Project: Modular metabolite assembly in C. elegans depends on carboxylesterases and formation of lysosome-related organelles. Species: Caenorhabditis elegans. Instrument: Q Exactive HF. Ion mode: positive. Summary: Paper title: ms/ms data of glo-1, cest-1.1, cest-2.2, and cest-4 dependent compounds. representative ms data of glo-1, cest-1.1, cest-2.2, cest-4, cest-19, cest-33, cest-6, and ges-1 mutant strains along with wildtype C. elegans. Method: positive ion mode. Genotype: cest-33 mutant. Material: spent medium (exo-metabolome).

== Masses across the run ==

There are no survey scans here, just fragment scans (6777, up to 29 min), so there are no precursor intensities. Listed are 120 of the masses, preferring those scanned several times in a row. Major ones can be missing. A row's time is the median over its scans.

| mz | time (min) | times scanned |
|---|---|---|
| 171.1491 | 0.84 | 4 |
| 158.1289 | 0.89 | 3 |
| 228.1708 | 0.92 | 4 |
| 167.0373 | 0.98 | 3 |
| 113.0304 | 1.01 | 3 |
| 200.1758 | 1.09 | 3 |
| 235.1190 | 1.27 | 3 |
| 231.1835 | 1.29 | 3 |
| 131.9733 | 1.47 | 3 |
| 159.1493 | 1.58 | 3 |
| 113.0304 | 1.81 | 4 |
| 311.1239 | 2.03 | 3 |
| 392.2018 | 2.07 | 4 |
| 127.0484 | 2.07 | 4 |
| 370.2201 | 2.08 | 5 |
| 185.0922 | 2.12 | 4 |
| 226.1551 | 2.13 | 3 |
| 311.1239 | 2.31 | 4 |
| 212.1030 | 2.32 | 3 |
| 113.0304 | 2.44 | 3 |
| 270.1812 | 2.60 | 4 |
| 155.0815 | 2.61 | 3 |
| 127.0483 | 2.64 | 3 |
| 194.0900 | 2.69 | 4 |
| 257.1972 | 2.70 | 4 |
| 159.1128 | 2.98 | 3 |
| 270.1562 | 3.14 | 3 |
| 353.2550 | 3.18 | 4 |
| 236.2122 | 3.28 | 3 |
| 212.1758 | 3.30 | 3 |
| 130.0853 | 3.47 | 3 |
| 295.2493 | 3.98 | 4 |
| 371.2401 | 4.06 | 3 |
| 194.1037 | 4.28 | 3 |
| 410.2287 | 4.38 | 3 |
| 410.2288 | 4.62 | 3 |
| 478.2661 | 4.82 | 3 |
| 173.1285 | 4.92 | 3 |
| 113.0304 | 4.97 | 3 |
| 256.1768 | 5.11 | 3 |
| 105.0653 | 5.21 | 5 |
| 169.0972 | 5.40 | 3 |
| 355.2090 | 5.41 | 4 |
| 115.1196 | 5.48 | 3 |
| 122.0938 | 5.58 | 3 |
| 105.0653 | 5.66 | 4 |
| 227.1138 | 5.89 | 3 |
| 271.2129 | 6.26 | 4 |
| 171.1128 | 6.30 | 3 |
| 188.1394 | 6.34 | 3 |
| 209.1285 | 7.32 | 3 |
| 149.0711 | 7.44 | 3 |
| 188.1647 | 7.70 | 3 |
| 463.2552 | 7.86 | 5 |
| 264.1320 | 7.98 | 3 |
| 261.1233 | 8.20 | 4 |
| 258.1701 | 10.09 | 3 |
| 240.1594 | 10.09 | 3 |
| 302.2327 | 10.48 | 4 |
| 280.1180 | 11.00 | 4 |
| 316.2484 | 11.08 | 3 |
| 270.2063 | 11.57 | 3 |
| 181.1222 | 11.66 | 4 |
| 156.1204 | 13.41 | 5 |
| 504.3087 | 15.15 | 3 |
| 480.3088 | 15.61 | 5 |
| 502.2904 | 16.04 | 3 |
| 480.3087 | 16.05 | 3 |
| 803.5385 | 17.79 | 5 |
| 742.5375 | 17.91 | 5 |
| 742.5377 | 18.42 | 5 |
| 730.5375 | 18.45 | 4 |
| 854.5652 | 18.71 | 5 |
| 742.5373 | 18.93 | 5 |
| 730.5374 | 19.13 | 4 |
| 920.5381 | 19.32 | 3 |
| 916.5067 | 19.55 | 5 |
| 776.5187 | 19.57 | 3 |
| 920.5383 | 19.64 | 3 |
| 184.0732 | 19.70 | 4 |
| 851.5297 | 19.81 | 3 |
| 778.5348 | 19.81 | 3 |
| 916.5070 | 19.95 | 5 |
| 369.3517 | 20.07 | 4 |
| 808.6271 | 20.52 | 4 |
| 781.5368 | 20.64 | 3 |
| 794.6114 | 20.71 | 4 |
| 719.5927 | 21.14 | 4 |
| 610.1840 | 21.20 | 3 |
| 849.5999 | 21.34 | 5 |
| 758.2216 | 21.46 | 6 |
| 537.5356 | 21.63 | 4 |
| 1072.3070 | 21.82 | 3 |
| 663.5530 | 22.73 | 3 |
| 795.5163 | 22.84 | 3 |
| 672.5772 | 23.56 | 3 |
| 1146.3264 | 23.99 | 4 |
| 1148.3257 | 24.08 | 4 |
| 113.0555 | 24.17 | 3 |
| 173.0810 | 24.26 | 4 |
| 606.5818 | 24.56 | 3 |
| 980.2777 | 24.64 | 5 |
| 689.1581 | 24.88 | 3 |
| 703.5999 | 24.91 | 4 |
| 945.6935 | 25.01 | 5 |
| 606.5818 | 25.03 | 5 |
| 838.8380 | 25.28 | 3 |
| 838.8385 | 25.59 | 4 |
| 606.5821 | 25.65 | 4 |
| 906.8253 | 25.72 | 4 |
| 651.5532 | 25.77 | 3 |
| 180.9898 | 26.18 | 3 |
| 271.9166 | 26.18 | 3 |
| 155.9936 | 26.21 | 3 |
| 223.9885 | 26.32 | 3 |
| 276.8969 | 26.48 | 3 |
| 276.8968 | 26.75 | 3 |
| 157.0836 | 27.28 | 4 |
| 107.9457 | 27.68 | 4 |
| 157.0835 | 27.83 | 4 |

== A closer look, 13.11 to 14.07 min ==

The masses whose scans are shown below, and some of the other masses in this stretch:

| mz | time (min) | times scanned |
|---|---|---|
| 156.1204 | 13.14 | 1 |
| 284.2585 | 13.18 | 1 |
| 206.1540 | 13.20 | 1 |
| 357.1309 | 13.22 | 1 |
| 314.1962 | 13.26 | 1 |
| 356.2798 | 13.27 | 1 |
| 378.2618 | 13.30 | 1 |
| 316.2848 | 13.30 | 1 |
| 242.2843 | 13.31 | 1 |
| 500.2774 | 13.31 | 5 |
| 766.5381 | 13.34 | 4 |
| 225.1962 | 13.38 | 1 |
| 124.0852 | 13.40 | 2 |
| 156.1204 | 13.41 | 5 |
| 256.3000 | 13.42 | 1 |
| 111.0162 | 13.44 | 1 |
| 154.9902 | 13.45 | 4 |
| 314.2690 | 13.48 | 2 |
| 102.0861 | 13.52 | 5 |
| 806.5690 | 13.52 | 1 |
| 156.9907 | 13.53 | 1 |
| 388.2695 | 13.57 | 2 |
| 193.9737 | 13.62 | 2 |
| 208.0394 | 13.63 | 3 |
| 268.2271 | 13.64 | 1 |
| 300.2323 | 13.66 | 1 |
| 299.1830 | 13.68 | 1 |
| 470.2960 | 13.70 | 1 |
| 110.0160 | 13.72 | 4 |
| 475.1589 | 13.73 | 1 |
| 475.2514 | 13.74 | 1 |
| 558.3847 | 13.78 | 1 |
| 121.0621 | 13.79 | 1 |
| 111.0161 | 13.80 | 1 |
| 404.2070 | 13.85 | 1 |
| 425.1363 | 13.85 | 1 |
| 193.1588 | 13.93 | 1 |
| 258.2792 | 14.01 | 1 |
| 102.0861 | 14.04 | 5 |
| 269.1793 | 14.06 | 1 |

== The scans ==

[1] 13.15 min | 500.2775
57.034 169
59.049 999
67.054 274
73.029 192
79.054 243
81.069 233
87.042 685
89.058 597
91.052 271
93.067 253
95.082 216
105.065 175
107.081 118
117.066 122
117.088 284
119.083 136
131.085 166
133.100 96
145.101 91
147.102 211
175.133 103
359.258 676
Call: lysophosphatidylethanolamine; LPE 20:5; C25H42NO7P; [M+H]+.
Peaks:
  m/z 175.133 C9H19O3+
  m/z 147.102 C7H15O3+
  m/z 145.101 C11H13+
  m/z 133.100 C10H13+
  m/z 131.085 C10H11+
  m/z 81.069 C6H9+
  m/z 79.054 C6H7+
  m/z 73.029 C3H5O2+
  m/z 67.054 C5H7+
  m/z 59.049 C3H7O+
  m/z 57.034 C3H5O+

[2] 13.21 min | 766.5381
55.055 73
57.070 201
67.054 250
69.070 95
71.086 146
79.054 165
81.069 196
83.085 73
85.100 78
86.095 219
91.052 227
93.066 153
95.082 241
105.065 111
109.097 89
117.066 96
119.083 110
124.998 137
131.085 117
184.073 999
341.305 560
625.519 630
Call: The ion is C43H77NO8P+. Likely class: Glycerophospholipids.
Peaks:
  m/z 625.519 C41H69O4+
  m/z 184.073 C5H15NO4P+
  m/z 131.085 C10H11+
  m/z 86.095 C5H12N+
  m/z 85.100 C6H13+
  m/z 83.085 C6H11+
  m/z 81.069 C6H9+
  m/z 79.054 C6H7+
  m/z 71.086 C5H11+
  m/z 69.070 C5H9+
  m/z 67.054 C5H7+
  m/z 57.070 C4H9+
  m/z 55.055 C4H7+

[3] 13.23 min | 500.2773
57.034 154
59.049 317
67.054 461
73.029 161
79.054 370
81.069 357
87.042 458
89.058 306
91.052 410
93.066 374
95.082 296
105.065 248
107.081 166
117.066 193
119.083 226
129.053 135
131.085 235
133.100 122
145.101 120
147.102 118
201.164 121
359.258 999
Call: LPE 20:5, C25H42NO7P, [M+H]+; lysophosphatidylethanolamine by its class-specific fragments.
Peaks:
  m/z 201.164 C15H21+
  m/z 147.102 C7H15O3+
  m/z 145.101 C11H13+
  m/z 133.100 C10H13+
  m/z 131.085 C10H11+
  m/z 81.069 C6H9+
  m/z 79.054 C6H7+
  m/z 73.029 C3H5O2+
  m/z 67.054 C5H7+
  m/z 59.049 C3H7O+
  m/z 57.034 C3H5O+

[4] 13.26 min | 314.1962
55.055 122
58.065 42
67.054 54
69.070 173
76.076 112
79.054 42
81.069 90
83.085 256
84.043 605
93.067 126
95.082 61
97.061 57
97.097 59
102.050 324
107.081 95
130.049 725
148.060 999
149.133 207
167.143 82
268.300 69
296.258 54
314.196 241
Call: The ion is C16H28NO5+. Likely class: Carboxylic acids and derivatives.
Peaks:
  m/z 314.196 C16H28NO5+ precursor
  m/z 167.143 C11H19O+
  m/z 149.133 C11H17+
  m/z 148.060 C5H10NO4+
  m/z 130.049 C5H8NO3+
  m/z 84.043 C4H6NO+
  m/z 83.085 C6H11+
  m/z 81.069 C6H9+
  m/z 79.054 C6H7+
  m/z 76.076 C3H10NO+
  m/z 69.070 C5H9+
  m/z 67.054 C5H7+
  m/z 58.065 C3H8N+
  m/z 55.055 C4H7+

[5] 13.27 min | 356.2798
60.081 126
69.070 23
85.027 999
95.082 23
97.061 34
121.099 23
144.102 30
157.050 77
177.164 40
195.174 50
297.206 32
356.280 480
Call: acylcarnitine; CAR 13:1; C20H37NO4; [M+H]+.
Peaks:
  m/z 356.280 C20H38NO4+ precursor
  m/z 195.174 C13H23O+
  m/z 177.164 C13H21+
  m/z 157.050 C7H9O4+
  m/z 85.027 C4H5O2+
  m/z 60.081 C3H10N+

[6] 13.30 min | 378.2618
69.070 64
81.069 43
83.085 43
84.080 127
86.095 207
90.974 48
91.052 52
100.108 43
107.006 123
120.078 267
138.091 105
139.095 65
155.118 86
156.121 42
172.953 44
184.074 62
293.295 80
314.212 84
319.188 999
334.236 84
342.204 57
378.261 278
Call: Elutes with scan 5, and together they fit one molecule, C20H37NO4, as [M+H]+ there and [M+Na]+ here. So this ion is probably C20H37NNaO4+.

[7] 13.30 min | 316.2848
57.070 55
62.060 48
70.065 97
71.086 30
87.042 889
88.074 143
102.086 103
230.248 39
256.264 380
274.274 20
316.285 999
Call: Precursor loses C2H4O2 to 256.264. Small ions: 70.065 C4H8N+. No confident formula. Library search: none.

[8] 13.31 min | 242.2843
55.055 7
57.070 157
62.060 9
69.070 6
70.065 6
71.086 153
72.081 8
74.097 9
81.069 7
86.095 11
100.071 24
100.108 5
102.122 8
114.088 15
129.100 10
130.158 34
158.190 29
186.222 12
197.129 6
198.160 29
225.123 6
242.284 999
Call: The ion is C16H36N+. Likely class: Organonitrogen compounds.
Peaks:
  m/z 242.284 C16H36N+ precursor
  m/z 186.222 C12H28N+
  m/z 158.190 C10H24N+
  m/z 130.158 C8H20N+
  m/z 86.095 C5H12N+
  m/z 74.097 C4H12N+
  m/z 72.081 C4H10N+
  m/z 71.086 C5H11+
  m/z 57.070 C4H9+
  m/z 55.055 C4H7+

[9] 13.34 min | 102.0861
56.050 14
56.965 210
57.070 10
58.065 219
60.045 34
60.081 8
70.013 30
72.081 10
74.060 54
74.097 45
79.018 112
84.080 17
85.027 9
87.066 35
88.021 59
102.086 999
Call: No confident formula. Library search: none.

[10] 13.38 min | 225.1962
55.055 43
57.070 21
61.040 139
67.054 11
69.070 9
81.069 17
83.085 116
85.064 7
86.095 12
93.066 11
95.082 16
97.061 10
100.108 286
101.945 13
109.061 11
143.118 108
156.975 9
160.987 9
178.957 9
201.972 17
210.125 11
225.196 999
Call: The ion is C13H25N2O+. Likely class: Organic carbonic acids and derivatives.
Peaks:
  m/z 225.196 C13H25N2O+ precursor
  m/z 143.118 C7H15N2O+
  m/z 86.095 C5H12N+
  m/z 83.085 C6H11+
  m/z 81.069 C6H9+
  m/z 57.070 C4H9+
  m/z 55.055 C4H7+

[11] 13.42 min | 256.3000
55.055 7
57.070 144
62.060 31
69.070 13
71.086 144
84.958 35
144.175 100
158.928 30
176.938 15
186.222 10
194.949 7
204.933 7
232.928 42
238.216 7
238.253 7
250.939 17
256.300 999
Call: The ion is C17H38N+. Likely class: Organonitrogen compounds.
Peaks:
  m/z 256.300 C17H38N+ precursor
  m/z 186.222 C12H28N+
  m/z 144.175 C9H22N+
  m/z 71.086 C5H11+
  m/z 69.070 C5H9+
  m/z 57.070 C4H9+
  m/z 55.055 C4H7+

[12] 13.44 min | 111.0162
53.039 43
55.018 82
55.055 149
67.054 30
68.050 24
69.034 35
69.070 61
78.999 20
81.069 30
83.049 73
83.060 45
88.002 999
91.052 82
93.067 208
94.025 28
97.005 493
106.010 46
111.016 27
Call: No confident formula. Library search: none.

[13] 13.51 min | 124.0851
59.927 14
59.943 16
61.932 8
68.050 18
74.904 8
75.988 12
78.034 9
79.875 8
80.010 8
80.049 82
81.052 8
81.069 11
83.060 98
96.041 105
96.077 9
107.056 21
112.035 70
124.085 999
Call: Small ions: 83.060 C4H7N2+, 81.069 C6H9+, 80.049 C5H6N+, 78.034 C5H4N+, 68.050 C4H6N+. No confident formula. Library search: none.

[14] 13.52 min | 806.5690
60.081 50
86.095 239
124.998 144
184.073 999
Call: PC 38:6, C46H80NO8P, [M+H]+; phosphatidylcholine by its class-specific fragments.
Peaks:
  m/z 184.073 C5H15NO4P+
  m/z 86.095 C5H12N+
  m/z 60.081 C3H10N+

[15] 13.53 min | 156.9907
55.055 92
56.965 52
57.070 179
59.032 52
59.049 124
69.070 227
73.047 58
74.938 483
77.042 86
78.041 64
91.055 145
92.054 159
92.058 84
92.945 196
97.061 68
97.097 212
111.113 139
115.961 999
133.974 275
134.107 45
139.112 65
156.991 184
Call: Reads as inorganic or metal-containing ion.

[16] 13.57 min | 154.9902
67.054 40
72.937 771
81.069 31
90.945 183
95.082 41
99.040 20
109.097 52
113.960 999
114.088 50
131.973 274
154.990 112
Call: Reads as inorganic or metal-containing ion.

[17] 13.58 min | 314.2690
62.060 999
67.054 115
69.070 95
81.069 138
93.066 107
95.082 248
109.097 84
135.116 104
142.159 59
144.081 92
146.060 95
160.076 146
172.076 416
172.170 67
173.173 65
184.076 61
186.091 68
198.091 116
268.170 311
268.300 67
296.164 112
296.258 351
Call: Likely formula C18H35NO3 ([M+H]+, ion C18H36NO3+).

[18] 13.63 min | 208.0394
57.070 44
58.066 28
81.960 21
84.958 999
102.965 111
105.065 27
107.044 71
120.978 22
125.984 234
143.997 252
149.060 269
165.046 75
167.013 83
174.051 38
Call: Reads as inorganic or metal-containing ion.

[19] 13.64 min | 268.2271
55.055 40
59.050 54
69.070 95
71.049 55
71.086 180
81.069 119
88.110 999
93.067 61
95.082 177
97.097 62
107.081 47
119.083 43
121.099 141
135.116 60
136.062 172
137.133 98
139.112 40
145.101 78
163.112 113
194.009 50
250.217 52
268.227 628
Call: Best ion formula, uncertain: C16H30NO2+. Some main peaks are unassigned, so the spectrum may be mixed.

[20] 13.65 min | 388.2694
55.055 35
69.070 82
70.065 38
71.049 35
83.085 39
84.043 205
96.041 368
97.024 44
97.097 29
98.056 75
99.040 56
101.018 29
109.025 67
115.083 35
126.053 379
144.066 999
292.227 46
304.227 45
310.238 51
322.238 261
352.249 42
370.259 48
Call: The ion is C20H38NO6+.
Peaks:
  m/z 144.066 C6H10NO3+
  m/z 84.043 C4H6NO+
  m/z 69.070 C5H9+

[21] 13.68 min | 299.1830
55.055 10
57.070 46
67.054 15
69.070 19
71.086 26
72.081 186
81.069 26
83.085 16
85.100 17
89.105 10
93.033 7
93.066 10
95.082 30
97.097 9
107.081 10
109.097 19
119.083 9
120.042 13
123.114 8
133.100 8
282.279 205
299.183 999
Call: Small ions: 83.085 C6H11+, 81.069 C6H9+, 72.081 C4H10N+, 71.086 C5H11+, 69.070 C5H9+, 67.054 C5H7+. No confident formula. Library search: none.

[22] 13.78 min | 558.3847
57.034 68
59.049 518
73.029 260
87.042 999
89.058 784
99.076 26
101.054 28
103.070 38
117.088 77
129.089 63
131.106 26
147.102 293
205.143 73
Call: Best ion formula, uncertain: C26H56NO11+. This spectrum alone may not be enough to confirm it. Some main peaks are unassigned, so the spectrum may be mixed.

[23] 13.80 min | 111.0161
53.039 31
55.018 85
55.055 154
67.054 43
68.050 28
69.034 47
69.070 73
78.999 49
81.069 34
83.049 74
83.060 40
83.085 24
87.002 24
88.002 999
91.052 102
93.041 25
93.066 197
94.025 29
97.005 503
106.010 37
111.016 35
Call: No confident formula. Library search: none.

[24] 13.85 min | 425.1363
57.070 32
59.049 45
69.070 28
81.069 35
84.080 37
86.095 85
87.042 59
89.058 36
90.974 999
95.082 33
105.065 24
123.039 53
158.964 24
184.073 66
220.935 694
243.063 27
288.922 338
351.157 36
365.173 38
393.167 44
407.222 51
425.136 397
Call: Best ion formula, uncertain: C22H26KO6+. This ion alone may not settle the call. Some main peaks are unassigned, so the spectrum may be mixed.

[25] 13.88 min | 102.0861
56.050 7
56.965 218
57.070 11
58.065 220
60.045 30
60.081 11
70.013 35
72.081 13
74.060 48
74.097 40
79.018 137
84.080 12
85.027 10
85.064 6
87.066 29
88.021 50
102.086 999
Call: No confident formula. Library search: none.

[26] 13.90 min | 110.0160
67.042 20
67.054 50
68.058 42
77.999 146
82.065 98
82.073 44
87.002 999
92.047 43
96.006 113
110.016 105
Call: No confident formula. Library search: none.

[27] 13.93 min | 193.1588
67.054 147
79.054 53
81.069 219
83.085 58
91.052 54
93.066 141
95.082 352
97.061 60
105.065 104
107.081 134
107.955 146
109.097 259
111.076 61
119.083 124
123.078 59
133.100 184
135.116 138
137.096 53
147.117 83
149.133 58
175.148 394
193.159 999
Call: Best ion formula, uncertain: C13H21O+. This spectrum alone may not be enough to confirm it.

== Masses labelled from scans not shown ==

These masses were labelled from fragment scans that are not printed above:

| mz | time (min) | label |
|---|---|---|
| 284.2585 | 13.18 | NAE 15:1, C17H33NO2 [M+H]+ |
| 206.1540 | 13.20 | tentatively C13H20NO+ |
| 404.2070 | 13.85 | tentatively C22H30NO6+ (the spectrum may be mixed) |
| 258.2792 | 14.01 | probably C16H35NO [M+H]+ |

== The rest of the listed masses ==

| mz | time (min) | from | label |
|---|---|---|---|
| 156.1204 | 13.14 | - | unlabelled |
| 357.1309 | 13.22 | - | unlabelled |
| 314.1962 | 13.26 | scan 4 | C16H28NO5+ |
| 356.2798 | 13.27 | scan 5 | CAR 13:1, C20H37NO4 [M+H]+ |
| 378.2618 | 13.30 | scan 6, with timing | probably [M+Na]+ of the molecule that gives 356.2798 (CAR 13:1) |
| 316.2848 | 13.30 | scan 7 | unlabelled |
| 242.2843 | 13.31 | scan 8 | C16H36N+ |
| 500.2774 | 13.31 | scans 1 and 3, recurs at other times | LPE 20:5, C25H42NO7P [M+H]+ (perhaps background, or a peak's tail) |
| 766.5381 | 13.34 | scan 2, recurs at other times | C43H77NO8P+ (perhaps background, or a peak's tail) |
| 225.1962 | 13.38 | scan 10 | C13H25N2O+ |
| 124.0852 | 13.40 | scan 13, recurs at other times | unlabelled (perhaps background, or a peak's tail) |
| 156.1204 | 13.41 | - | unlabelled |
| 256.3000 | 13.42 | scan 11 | C17H38N+ |
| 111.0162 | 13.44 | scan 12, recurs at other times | unlabelled (perhaps background, or a peak's tail) |
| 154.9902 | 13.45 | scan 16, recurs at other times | probably an inorganic or metal-containing ion (perhaps background, or a peak's tail) |
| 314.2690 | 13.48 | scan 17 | probably C18H35NO3 [M+H]+ |
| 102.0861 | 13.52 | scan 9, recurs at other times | unlabelled (perhaps background, or a peak's tail) |
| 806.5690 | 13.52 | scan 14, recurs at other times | PC 38:6, C46H80NO8P [M+H]+ (perhaps background, or a peak's tail) |
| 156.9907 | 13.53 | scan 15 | probably an inorganic or metal-containing ion |
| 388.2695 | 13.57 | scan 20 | C20H38NO6+ |
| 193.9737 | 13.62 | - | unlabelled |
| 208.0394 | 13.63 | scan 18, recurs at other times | probably an inorganic or metal-containing ion (perhaps background, or a peak's tail) |
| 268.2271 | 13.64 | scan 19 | tentatively C16H30NO2+ (the spectrum may be mixed) |
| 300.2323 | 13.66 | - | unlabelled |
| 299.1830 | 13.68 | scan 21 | unlabelled |
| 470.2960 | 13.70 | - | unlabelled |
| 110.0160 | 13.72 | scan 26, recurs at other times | unlabelled (perhaps background, or a peak's tail) |
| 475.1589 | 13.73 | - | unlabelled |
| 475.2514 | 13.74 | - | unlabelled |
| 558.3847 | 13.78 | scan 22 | tentatively C26H56NO11+ (the spectrum may be mixed) |
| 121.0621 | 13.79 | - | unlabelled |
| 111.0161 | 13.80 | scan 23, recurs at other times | unlabelled (perhaps background, or a peak's tail) |
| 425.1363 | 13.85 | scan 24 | tentatively C22H26KO6+ (the spectrum may be mixed) |
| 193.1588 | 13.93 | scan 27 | tentatively C13H21O+ |
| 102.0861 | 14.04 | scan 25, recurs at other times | unlabelled (perhaps background, or a peak's tail) |
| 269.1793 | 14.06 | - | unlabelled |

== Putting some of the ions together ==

- At 13.27 min, 2 masses probably come from one molecule, CAR 13:1 (C20H37NO4): 356.2798 [M+H]+ and 378.2618 [M+Na]+.